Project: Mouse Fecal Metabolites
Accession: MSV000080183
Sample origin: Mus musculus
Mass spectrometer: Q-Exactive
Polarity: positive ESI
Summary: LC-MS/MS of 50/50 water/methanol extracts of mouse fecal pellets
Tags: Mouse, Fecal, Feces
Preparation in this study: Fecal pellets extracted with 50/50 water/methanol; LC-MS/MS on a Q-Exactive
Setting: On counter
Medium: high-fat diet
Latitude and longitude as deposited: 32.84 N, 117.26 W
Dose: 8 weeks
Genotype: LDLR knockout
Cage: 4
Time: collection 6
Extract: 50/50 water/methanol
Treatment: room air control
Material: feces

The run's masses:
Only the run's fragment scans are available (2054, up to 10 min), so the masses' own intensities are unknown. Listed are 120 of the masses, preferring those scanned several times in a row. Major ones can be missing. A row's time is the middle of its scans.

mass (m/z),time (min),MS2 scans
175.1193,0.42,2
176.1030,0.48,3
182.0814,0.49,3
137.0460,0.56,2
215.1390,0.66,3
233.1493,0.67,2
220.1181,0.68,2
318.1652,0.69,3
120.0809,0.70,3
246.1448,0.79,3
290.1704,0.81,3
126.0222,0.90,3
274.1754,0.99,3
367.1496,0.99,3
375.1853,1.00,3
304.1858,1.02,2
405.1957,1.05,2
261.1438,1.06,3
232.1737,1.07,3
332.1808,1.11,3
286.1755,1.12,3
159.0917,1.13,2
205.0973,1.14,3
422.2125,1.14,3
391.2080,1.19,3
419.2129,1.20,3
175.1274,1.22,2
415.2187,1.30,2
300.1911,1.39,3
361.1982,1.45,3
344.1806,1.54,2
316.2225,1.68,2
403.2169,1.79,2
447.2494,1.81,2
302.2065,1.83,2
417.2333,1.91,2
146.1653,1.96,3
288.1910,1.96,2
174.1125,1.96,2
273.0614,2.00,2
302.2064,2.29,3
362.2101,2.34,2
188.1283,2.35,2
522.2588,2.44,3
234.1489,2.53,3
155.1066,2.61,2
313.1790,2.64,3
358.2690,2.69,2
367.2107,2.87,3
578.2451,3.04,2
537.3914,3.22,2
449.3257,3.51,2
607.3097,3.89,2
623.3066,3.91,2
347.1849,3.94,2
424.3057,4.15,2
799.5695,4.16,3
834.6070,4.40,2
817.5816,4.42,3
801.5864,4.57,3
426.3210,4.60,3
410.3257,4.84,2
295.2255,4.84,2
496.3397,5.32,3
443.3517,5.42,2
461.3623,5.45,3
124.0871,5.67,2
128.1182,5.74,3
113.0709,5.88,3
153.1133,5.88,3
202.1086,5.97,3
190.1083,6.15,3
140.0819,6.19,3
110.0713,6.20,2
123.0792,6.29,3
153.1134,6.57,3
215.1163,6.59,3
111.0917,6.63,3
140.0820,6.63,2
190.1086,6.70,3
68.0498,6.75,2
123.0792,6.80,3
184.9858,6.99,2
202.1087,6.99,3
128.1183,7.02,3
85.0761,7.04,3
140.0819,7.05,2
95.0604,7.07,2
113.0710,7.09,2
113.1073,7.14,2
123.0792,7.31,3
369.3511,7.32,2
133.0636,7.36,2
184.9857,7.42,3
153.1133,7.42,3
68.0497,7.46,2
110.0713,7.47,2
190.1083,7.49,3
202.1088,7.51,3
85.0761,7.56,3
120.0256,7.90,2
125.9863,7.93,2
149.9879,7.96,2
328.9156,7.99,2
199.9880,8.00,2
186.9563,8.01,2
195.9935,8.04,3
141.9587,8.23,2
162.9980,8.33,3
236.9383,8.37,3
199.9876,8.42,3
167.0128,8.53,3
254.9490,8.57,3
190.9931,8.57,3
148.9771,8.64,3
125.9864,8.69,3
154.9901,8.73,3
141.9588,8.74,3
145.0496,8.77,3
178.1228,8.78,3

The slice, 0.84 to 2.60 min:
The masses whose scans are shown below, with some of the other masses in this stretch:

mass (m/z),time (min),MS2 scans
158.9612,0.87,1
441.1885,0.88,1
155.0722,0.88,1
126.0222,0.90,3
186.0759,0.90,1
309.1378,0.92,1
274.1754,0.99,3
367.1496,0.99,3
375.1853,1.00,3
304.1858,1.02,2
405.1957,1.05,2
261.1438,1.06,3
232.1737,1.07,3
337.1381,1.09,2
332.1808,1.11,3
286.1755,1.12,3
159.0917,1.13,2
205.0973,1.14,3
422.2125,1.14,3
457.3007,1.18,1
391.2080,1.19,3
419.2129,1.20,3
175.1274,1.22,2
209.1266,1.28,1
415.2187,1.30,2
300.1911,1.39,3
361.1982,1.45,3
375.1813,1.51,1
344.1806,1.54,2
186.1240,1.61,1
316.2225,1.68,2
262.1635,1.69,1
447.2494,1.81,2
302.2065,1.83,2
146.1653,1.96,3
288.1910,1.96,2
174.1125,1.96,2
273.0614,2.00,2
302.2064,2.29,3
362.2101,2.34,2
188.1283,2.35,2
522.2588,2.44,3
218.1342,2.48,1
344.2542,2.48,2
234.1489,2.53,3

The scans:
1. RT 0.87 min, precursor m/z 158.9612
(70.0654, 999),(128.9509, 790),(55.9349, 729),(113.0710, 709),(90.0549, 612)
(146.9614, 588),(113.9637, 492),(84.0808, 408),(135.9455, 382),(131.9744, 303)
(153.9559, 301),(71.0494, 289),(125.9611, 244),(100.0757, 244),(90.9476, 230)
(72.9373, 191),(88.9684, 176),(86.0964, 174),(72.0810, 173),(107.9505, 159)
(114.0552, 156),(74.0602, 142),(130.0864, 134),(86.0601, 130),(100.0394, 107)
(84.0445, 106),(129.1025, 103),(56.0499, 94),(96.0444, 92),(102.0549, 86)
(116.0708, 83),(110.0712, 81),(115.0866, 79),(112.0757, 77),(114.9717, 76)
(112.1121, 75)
Probably not a sample metabolite as such: iron adduct ion, FeC3H5NO3+.

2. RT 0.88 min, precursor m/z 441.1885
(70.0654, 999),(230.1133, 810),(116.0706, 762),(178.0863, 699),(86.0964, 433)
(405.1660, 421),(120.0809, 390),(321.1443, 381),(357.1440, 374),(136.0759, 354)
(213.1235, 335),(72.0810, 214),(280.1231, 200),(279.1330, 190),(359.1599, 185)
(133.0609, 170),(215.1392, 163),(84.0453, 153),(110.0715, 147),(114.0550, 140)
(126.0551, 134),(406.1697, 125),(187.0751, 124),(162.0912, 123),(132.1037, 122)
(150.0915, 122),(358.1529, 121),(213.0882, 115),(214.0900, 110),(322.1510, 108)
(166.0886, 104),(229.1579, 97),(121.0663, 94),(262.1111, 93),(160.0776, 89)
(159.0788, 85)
Likely formula C20H28N2O9 ([M+H]+, ion C20H29N2O9+). Class: Carboxylic acids and derivatives.
Assigned peaks: 405.1660 = C20H25N2O7+ (loss of 2 H2O) | 359.1599 = C19H23N2O5+ | 358.1529 = C19H22N2O5+• | 357.1440 = C19H21N2O5+ | 322.1510 = C13H24NO8+ (loss of C7H5NO) | 321.1443 = C16H21N2O5+ (loss of C4H8O4) | 279.1330 = C14H19N2O4+ (loss of C6H10O5) | 229.1579 = C16H21O+ | 215.1392 = C10H19N2O3+ | 213.1235 = C10H17N2O3+ | 213.0882 = C9H13N2O4+ | 187.0751 = C12H11O2+ | 178.0863 = C10H12NO2+ | 162.0912 = C10H12NO+ | 150.0915 = C9H12NO+ | 136.0759 = C8H10NO+ | 133.0609 = C4H9N2O3+ | 126.0551 = C6H8NO2+ | 120.0809 = C8H10N+ | 116.0706 = C5H10NO2+ | 114.0550 = C5H8NO2+ | 86.0964 = C5H12N+ | 84.0453 = C4H6NO+ | 72.0810 = C4H10N+ | 70.0654 = C4H8N+
Structure candidates for C20H28N2O9 [M+H]+, most likely first: NC(Cc1ccc(O)cc1)C(=O)N1CCCC1C(=O)OCC1OC(O)C(O)C(O)C1O 12% | O=C(O)C1CCCN1C(=O)C(Cc1ccc(O)cc1)NCC1(O)OC(CO)C(O)C1O (in silico) 7% | other 81%

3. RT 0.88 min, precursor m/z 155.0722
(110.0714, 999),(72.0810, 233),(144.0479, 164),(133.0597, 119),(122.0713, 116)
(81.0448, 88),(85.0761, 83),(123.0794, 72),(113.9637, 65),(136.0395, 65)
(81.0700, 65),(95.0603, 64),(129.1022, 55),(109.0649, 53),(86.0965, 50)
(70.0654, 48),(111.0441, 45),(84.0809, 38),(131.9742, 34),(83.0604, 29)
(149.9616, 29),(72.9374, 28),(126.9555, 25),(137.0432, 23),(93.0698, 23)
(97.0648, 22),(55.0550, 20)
Small ions: 81.0700 C6H9+. No confident formula. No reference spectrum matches.

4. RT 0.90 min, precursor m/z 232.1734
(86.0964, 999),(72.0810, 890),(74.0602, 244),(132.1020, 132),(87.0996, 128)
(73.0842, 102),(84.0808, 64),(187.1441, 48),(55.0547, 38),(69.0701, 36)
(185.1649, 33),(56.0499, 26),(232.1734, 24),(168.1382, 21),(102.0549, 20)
[M+H]+ of C11H22N2O3; a weak lead is H-Ile-Val-OH, CCC(C)C(N)C(=O)NC(C(=O)O)C(C)C or something close to it. Class: Carboxylic acids and derivatives. The selected precursor is its M+1 isotope peak.

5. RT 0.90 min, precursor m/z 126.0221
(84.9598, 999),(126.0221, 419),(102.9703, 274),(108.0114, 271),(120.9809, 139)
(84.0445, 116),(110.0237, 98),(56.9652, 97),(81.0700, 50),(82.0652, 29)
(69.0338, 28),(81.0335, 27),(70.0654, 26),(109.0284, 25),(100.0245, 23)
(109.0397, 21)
Composition C2H8NO3S+; not identified further. Some main peaks are unassigned, so the spectrum may be mixed.

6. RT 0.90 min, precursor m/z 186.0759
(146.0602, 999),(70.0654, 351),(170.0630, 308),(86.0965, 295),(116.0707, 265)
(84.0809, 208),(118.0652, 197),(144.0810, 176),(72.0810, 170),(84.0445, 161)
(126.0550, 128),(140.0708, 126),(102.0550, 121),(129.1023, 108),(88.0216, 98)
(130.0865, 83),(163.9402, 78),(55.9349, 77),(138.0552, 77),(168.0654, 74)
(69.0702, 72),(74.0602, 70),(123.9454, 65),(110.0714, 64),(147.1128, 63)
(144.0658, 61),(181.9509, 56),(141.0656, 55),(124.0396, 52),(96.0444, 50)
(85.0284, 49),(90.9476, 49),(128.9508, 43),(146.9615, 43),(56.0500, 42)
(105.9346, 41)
Composition C8H12NO4+; not identified further. This scan alone may not settle the call.
Assigned peaks: 168.0654 = C8H10NO3+ (loss of H2O) | 144.0658 = C6H10NO3+ (loss of C2H2O) | 140.0708 = C7H10NO2+ (loss of CH2O2) | 138.0552 = C7H8NO2+ (loss of CH4O2) | 130.0865 = C6H12NO2+ (loss of C2O2) | 126.0550 = C6H8NO2+ (loss of C2H4O2) | 124.0396 = C6H6NO2+ (loss of C2H6O2) | 116.0707 = C5H10NO2+ (loss of C3H2O2) | 102.0550 = C4H8NO2+ (loss of C4H4O2) | 96.0444 = C5H6NO+ (loss of C3H6O3) | 86.0965 = C5H12N+ (loss of C3O4) | 85.0284 = C4H5O2+ (loss of C4H7NO2) | 84.0809 = C5H10N+ (loss of C3H2O4) | 84.0445 = C4H6NO+ (loss of C4H6O3) | 74.0602 = C3H8NO+ (loss of C5H4O3) | 72.0810 = C4H10N+ (loss of C4H2O4) | 70.0654 = C4H8N+ (loss of C4H4O4) | 69.0702 = C5H9+ (loss of C3H3NO4) | 56.0500 = C3H6N+ (loss of C5H6O4)

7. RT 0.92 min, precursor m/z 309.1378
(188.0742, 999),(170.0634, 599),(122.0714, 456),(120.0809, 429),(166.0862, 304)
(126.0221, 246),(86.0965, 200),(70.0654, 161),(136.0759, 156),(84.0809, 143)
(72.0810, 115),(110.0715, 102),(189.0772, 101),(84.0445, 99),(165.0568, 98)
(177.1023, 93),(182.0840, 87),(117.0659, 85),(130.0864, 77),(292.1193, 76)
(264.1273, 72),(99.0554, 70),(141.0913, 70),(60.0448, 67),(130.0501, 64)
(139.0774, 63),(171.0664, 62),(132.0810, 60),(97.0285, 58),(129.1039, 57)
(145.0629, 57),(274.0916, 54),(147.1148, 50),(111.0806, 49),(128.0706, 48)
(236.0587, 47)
Tentatively Cc1ncc(C[n+]2c(CCO)sc(CCO)c2C)c(N)n1 (C14H21N4O2S, [M]+). Class: Diazines.
Assigned peaks: 188.0742 = C8H14NO2S+ (loss of C6H7N3) | 177.1023 = C10H13N2O+ (loss of C4H8N2OS) | 170.0634 = C8H12NOS+ (loss of C6H9N3O) | 166.0862 = C9H12NO2+ (loss of C5H9N3S) | 141.0913 = C8H13O2+ (loss of C6H8N4S) | 136.0759 = C8H10NO+ (loss of C6H11N3OS) | 132.0810 = C9H10N+ (loss of C5H11N3O2S) | 130.0864 = C6H12NO2+ (loss of C8H9N3S) | 128.0706 = C6H10NO2+ (loss of C8H11N3S) | 122.0714 = C6H8N3+ (loss of C8H13NO2S) | 120.0809 = C8H10N+ (loss of C6H11N3O2S) | 117.0659 = C4H9N2O2+ (loss of C10H12N2S) | 111.0806 = C7H11O+ (loss of C7H10N4OS) | 110.0715 = C5H8N3+ (loss of C9H13NO2S) | 99.0554 = C4H7N2O+ | 97.0285 = C5H5O2+ | 86.0965 = C5H12N+ | 84.0809 = C5H10N+ | 84.0445 = C4H6NO+ | 72.0810 = C4H10N+ | 70.0654 = C4H8N+ | 60.0448 = C2H6NO+
Structure candidates for C14H21N4O2S [M]+, most likely first: Cc1ncc(C[n+]2c(CCO)sc(CCO)c2C)c(N)n1 53% | Cc1ncc(C[n+]2c(C(C)O)sc(CCO)c2C)c(N)n1 3% | other 44%

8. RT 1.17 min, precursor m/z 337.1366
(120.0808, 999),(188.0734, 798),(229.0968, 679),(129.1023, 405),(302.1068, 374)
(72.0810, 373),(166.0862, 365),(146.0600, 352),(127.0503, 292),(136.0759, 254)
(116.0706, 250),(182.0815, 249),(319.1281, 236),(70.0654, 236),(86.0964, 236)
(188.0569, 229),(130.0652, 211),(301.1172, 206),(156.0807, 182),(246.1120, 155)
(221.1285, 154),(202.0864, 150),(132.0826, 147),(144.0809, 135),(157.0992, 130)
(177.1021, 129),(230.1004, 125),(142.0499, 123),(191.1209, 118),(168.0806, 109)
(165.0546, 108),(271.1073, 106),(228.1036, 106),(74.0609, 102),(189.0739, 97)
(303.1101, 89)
Composition C14H22N2NaO6+; not identified further. Another ion of the same compound would help confirm this.
Assigned peaks: 319.1281 = C14H20N2NaO5+ (loss of H2O) | 246.1120 = C14H16NO3+ | 229.0968 = C13H13N2O2+ | 221.1285 = C12H17N2O2+ (loss of C2H5NaO4) | 202.0864 = C12H12NO2+ | 182.0815 = C9H12NO3+ (loss of C5H10NNaO3) | 177.1021 = C10H13N2O+ (loss of C4H9NaO5) | 168.0806 = C12H10N+ | 166.0862 = C9H12NO2+ (loss of C5H10NNaO4) | 165.0546 = C9H9O3+ (loss of C5H13N2NaO3) | 156.0807 = C11H10N+ | 146.0600 = C9H8NO+ | 144.0809 = C10H10N+ | 142.0499 = C6H8NO3+ (loss of C8H14NNaO3) | 136.0759 = C8H10NO+ | 130.0652 = C9H8N+ | 129.1023 = C6H13N2O+ | 127.0503 = C5H7N2O2+ | 120.0808 = C8H10N+ | 116.0706 = C5H10NO2+ | 86.0964 = C5H12N+ | 74.0609 = C3H8NO+ | 72.0810 = C4H10N+ | 70.0654 = C4H8N+

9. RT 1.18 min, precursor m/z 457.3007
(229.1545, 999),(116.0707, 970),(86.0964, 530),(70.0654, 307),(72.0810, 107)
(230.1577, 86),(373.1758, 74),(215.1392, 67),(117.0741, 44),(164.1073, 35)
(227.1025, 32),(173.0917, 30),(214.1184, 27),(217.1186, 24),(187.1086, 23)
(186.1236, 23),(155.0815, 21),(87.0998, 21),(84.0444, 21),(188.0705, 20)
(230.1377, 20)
Composition C22H41N4O6+; not identified further. Class: Carboxylic acids and derivatives.
Assigned peaks: 229.1545 = C11H21N2O3+ | 215.1392 = C10H19N2O3+ | 116.0707 = C5H10NO2+ | 86.0964 = C5H12N+ | 72.0810 = C4H10N+ | 70.0654 = C4H8N+

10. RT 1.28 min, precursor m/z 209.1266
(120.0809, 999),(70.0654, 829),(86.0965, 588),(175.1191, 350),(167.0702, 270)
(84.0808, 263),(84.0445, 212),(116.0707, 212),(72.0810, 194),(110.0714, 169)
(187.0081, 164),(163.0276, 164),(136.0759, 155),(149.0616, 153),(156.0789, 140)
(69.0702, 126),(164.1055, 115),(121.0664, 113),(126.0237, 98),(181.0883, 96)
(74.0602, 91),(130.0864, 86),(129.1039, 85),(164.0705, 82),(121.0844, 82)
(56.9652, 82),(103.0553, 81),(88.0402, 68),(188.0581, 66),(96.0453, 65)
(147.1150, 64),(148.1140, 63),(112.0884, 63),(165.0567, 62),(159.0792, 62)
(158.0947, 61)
Ion formula probably C11H17N2O2+. This spectrum alone may not be enough to confirm it.
Assigned peaks: 164.0705 = C9H10NO2+ (loss of C2H7N) | 136.0759 = C8H10NO+ (loss of C3H7NO) | 130.0864 = C6H12NO2+ (loss of C5H5N) | 120.0809 = C8H10N+ (loss of C3H7NO2) | 116.0707 = C5H10NO2+ (loss of C6H7N) | 103.0553 = C8H7+ (loss of C3H10N2O2) | 96.0453 = C5H6NO+ (loss of C6H11NO) | 88.0402 = C3H6NO2+ (loss of C8H11N) | 86.0965 = C5H12N+ (loss of C6H5NO2) | 84.0808 = C5H10N+ (loss of C6H7NO2) | 84.0445 = C4H6NO+ (loss of C7H11NO) | 74.0602 = C3H8NO+ (loss of C8H9NO) | 72.0810 = C4H10N+ (loss of C7H7NO2) | 70.0654 = C4H8N+ (loss of C7H9NO2) | 69.0702 = C5H9+ (loss of C6H8N2O2)

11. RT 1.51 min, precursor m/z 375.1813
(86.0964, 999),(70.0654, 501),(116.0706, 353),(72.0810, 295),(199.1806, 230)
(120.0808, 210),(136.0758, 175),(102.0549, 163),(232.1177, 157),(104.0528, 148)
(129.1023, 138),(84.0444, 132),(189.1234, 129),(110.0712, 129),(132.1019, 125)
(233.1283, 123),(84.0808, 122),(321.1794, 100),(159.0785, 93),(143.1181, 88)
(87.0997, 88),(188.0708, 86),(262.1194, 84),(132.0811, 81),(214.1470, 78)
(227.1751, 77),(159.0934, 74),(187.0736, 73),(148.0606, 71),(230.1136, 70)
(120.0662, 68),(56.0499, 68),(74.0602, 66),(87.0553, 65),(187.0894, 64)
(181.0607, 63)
Small ions: 132.0811 C9H10N+, 120.0808 C8H10N+, 120.0662 C4H10NO3+, 116.0706 C5H10NO2+, 102.0549 C4H8NO2+, 87.0553 C3H7N2O+, 86.0964 C5H12N+, 84.0808 C5H10N+, 84.0444 C4H6NO+, 74.0602 C3H8NO+, 72.0810 C4H10N+, 70.0654 C4H8N+, 56.0499 C3H6N+. Commonly read as 120.0808 (phenylalanine immonium), 86.0964 (leucine or isoleucine immonium), 70.0654 (proline immonium), though other structures fit. No confident formula. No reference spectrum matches.

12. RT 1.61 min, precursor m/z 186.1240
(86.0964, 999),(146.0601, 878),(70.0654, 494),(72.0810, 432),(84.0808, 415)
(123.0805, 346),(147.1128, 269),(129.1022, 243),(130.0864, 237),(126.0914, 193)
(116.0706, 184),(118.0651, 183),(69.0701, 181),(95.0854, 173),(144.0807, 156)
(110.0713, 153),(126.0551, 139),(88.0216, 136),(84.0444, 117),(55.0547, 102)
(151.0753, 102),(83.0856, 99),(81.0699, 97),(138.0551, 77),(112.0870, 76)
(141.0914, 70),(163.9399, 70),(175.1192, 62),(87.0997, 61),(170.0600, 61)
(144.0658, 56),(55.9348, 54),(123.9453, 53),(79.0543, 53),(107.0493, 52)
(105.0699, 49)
Ion formula probably C8H16N3O2+.
Assigned peaks: 147.1128 = C6H15N2O2+ (loss of C2HN) | 130.0864 = C6H12NO2+ (loss of C2H4N2) | 129.1022 = C6H13N2O+ (loss of C2H3NO) | 126.0914 = C7H12NO+ (loss of CH4N2O) | 126.0551 = C6H8NO2+ (loss of C2H8N2) | 116.0706 = C5H10NO2+ (loss of C3H6N2) | 112.0870 = C5H10N3+ (loss of C3H6O2) | 110.0713 = C5H8N3+ (loss of C3H8O2) | 107.0493 = C7H7O+ | 95.0854 = C7H11+ (loss of CH5N3O2) | 86.0964 = C5H12N+ (loss of C3H4N2O2) | 84.0808 = C5H10N+ (loss of C3H6N2O2) | 84.0444 = C4H6NO+ (loss of C4H10N2O) | 83.0856 = C6H11+ (loss of C2H5N3O2) | 81.0699 = C6H9+ (loss of C2H7N3O2) | 79.0543 = C6H7+ (loss of C2H9N3O2) | 72.0810 = C4H10N+ (loss of C4H6N2O2) | 70.0654 = C4H8N+ (loss of C4H8N2O2) | 69.0701 = C5H9+ (loss of C3H7N3O2) | 55.0547 = C4H7+ (loss of C4H9N3O2)

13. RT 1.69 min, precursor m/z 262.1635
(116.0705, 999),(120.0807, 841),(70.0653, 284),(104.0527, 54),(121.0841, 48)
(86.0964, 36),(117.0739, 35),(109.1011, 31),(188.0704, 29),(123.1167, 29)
Ion formula probably C12H24NO5+. This scan alone may not settle the call.
Assigned peaks: 120.0807 = C8H10N+ | 116.0705 = C5H10NO2+ (loss of C7H14O3) | 70.0653 = C4H8N+ (loss of C8H16O5)

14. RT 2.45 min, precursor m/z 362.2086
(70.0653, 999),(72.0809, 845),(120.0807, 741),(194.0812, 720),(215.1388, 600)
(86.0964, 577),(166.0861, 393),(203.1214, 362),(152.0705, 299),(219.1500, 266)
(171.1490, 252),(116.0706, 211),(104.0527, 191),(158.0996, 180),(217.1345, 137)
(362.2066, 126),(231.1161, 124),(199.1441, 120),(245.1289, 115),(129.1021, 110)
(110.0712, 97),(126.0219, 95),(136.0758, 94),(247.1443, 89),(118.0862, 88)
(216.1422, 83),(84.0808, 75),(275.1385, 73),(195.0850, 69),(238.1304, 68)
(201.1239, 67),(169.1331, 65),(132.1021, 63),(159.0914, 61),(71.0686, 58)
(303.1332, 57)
Likely formula C19H27N3O4 ([M+H]+, ion C19H28N3O4+).
Assigned peaks: 362.2066 = C19H28N3O4+ precursor | 303.1332 = C16H19N2O4+ (loss of C3H9N) | 275.1385 = C15H19N2O3+ (loss of C4H9NO) | 247.1443 = C14H19N2O2+ (loss of C5H9NO2) | 245.1289 = C14H17N2O2+ (loss of C5H11NO2) | 231.1161 = C18H15+ | 219.1500 = C13H19N2O+ (loss of C6H9NO3) | 217.1345 = C13H17N2O+ (loss of C6H11NO3) | 215.1388 = C10H19N2O3+ (loss of C9H9NO) | 201.1239 = C9H17N2O3+ (loss of C10H11NO) | 199.1441 = C10H19N2O2+ (loss of C9H9NO2) | 194.0812 = C10H12NO3+ (loss of C9H16N2O) | 171.1490 = C9H19N2O+ (loss of C10H9NO3) | 169.1331 = C9H17N2O+ (loss of C10H11NO3) | 166.0861 = C9H12NO2+ (loss of C10H16N2O2) | 159.0914 = C10H11N2+ | 152.0705 = C8H10NO2+ | 136.0758 = C8H10NO+ | 132.1021 = C6H14NO2+ | 129.1021 = C6H13N2O+ | 120.0807 = C8H10N+ | 118.0862 = C5H12NO2+ | 116.0706 = C5H10NO2+ | 110.0712 = C5H8N3+ | 86.0964 = C5H12N+ | 84.0808 = C5H10N+ | 72.0809 = C4H10N+ | 70.0653 = C4H8N+
Structure candidates for C19H27N3O4 [M+H]+, most likely first: Pro-Val-Phe, CC(C)C(NC(=O)C1CCCN1)C(=O)NC(Cc1ccccc1)C(=O)O 5% | Pro-Phe-Val, CC(C)C(NC(=O)C(Cc1ccccc1)NC(=O)C1CCCN1)C(=O)O 5% | other 90%

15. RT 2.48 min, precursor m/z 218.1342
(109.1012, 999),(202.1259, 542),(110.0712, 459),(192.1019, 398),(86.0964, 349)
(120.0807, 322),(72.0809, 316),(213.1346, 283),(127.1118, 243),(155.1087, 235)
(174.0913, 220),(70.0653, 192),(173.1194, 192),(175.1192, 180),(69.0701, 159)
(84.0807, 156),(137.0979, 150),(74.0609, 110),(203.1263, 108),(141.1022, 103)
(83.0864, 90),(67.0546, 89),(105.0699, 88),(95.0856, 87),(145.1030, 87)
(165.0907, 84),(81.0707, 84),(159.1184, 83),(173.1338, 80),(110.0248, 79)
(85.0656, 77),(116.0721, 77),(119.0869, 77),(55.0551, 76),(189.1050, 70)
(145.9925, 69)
Small ions: 95.0856 C7H11+, 85.0656 C5H9O+, 83.0864 C6H11+, 81.0707 C6H9+, 74.0609 C3H8NO+, 72.0809 C4H10N+, 70.0653 C4H8N+, 69.0701 C5H9+, 67.0546 C5H7+, 55.0551 C4H7+. Commonly read as 70.0653 (proline immonium), though other structures fit. No confident formula. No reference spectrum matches.

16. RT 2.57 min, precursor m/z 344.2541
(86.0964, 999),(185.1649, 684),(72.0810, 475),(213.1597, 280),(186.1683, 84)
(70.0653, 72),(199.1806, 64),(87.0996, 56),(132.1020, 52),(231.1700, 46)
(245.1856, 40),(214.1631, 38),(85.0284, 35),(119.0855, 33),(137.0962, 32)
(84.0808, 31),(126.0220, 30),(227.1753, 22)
Likely formula C17H33N3O4 ([M+H]+, ion C17H34N3O4+). Class: Polypeptides.
Assigned peaks: 231.1700 = C11H23N2O3+ (loss of C6H11NO) | 213.1597 = C11H21N2O2+ (loss of C6H13NO2) | 199.1806 = C11H23N2O+ (loss of C6H11NO3) | 185.1649 = C10H21N2O+ (loss of C7H13NO3) | 132.1020 = C6H14NO2+ | 86.0964 = C5H12N+ | 72.0810 = C4H10N+ | 70.0653 = C4H8N+
Structure candidates for C17H33N3O4 [M+H]+, most likely first: Val-Ile-Ile, CCC(C)C(NC(=O)C(NC(=O)C(N)C(C)C)C(C)CC)C(=O)O 6% | Val-Ile-Leu, CCC(C)C(NC(=O)C(N)C(C)C)C(=O)NC(CC(C)C)C(=O)O 4% | Val-Leu-Ile, CCC(C)C(NC(=O)C(CC(C)C)NC(=O)C(N)C(C)C)C(=O)O 3% | other 87%

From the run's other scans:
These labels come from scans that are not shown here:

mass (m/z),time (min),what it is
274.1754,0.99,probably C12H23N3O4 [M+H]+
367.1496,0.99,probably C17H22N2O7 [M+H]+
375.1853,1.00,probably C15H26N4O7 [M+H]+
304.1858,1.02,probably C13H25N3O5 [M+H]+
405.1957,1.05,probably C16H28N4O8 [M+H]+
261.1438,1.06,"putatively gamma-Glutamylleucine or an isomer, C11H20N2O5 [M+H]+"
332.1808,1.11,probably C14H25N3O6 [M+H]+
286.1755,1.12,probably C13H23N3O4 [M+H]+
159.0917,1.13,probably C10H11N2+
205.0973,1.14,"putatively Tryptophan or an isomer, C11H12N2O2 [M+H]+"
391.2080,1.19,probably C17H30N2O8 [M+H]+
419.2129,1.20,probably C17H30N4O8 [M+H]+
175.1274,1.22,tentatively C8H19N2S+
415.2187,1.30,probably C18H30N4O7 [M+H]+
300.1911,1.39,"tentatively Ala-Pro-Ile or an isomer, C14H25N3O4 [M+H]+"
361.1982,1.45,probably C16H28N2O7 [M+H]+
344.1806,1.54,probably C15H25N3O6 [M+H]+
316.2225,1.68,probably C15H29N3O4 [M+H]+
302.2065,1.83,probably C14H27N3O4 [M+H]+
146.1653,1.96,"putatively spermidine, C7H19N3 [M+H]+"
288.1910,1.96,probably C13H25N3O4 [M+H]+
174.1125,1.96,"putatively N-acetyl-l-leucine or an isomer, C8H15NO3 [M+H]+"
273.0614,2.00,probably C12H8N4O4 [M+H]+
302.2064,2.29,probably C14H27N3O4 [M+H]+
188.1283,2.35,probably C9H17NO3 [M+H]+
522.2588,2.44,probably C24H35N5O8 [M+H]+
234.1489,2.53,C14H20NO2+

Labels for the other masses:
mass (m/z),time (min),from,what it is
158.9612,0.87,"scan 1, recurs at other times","probably an iron adduct ion (perhaps background, or a peak's tail)"
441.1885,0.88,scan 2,probably C20H28N2O9 [M+H]+
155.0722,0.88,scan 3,no label
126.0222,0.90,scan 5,probably C2H8NO3S+ (the spectrum may be mixed)
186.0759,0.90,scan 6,probably C8H12NO4+
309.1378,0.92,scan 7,"tentatively Cc1ncc(C[n+]2c(CCO)sc(CCO)c2C)c(N)n1, C14H21N4O2S [M]+"
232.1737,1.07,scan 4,perhaps an isotope peak of C11H23N2O3+
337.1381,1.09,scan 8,probably C14H22N2NaO6+
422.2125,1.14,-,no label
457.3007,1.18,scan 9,C22H41N4O6+
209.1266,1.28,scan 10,tentatively C11H17N2O2+
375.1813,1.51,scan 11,no label
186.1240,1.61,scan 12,tentatively C8H16N3O2+
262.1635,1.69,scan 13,tentatively C12H24NO5+
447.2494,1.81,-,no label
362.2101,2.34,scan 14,probably C19H27N3O4 [M+H]+
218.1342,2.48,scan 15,no label
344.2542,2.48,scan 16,probably C17H33N3O4 [M+H]+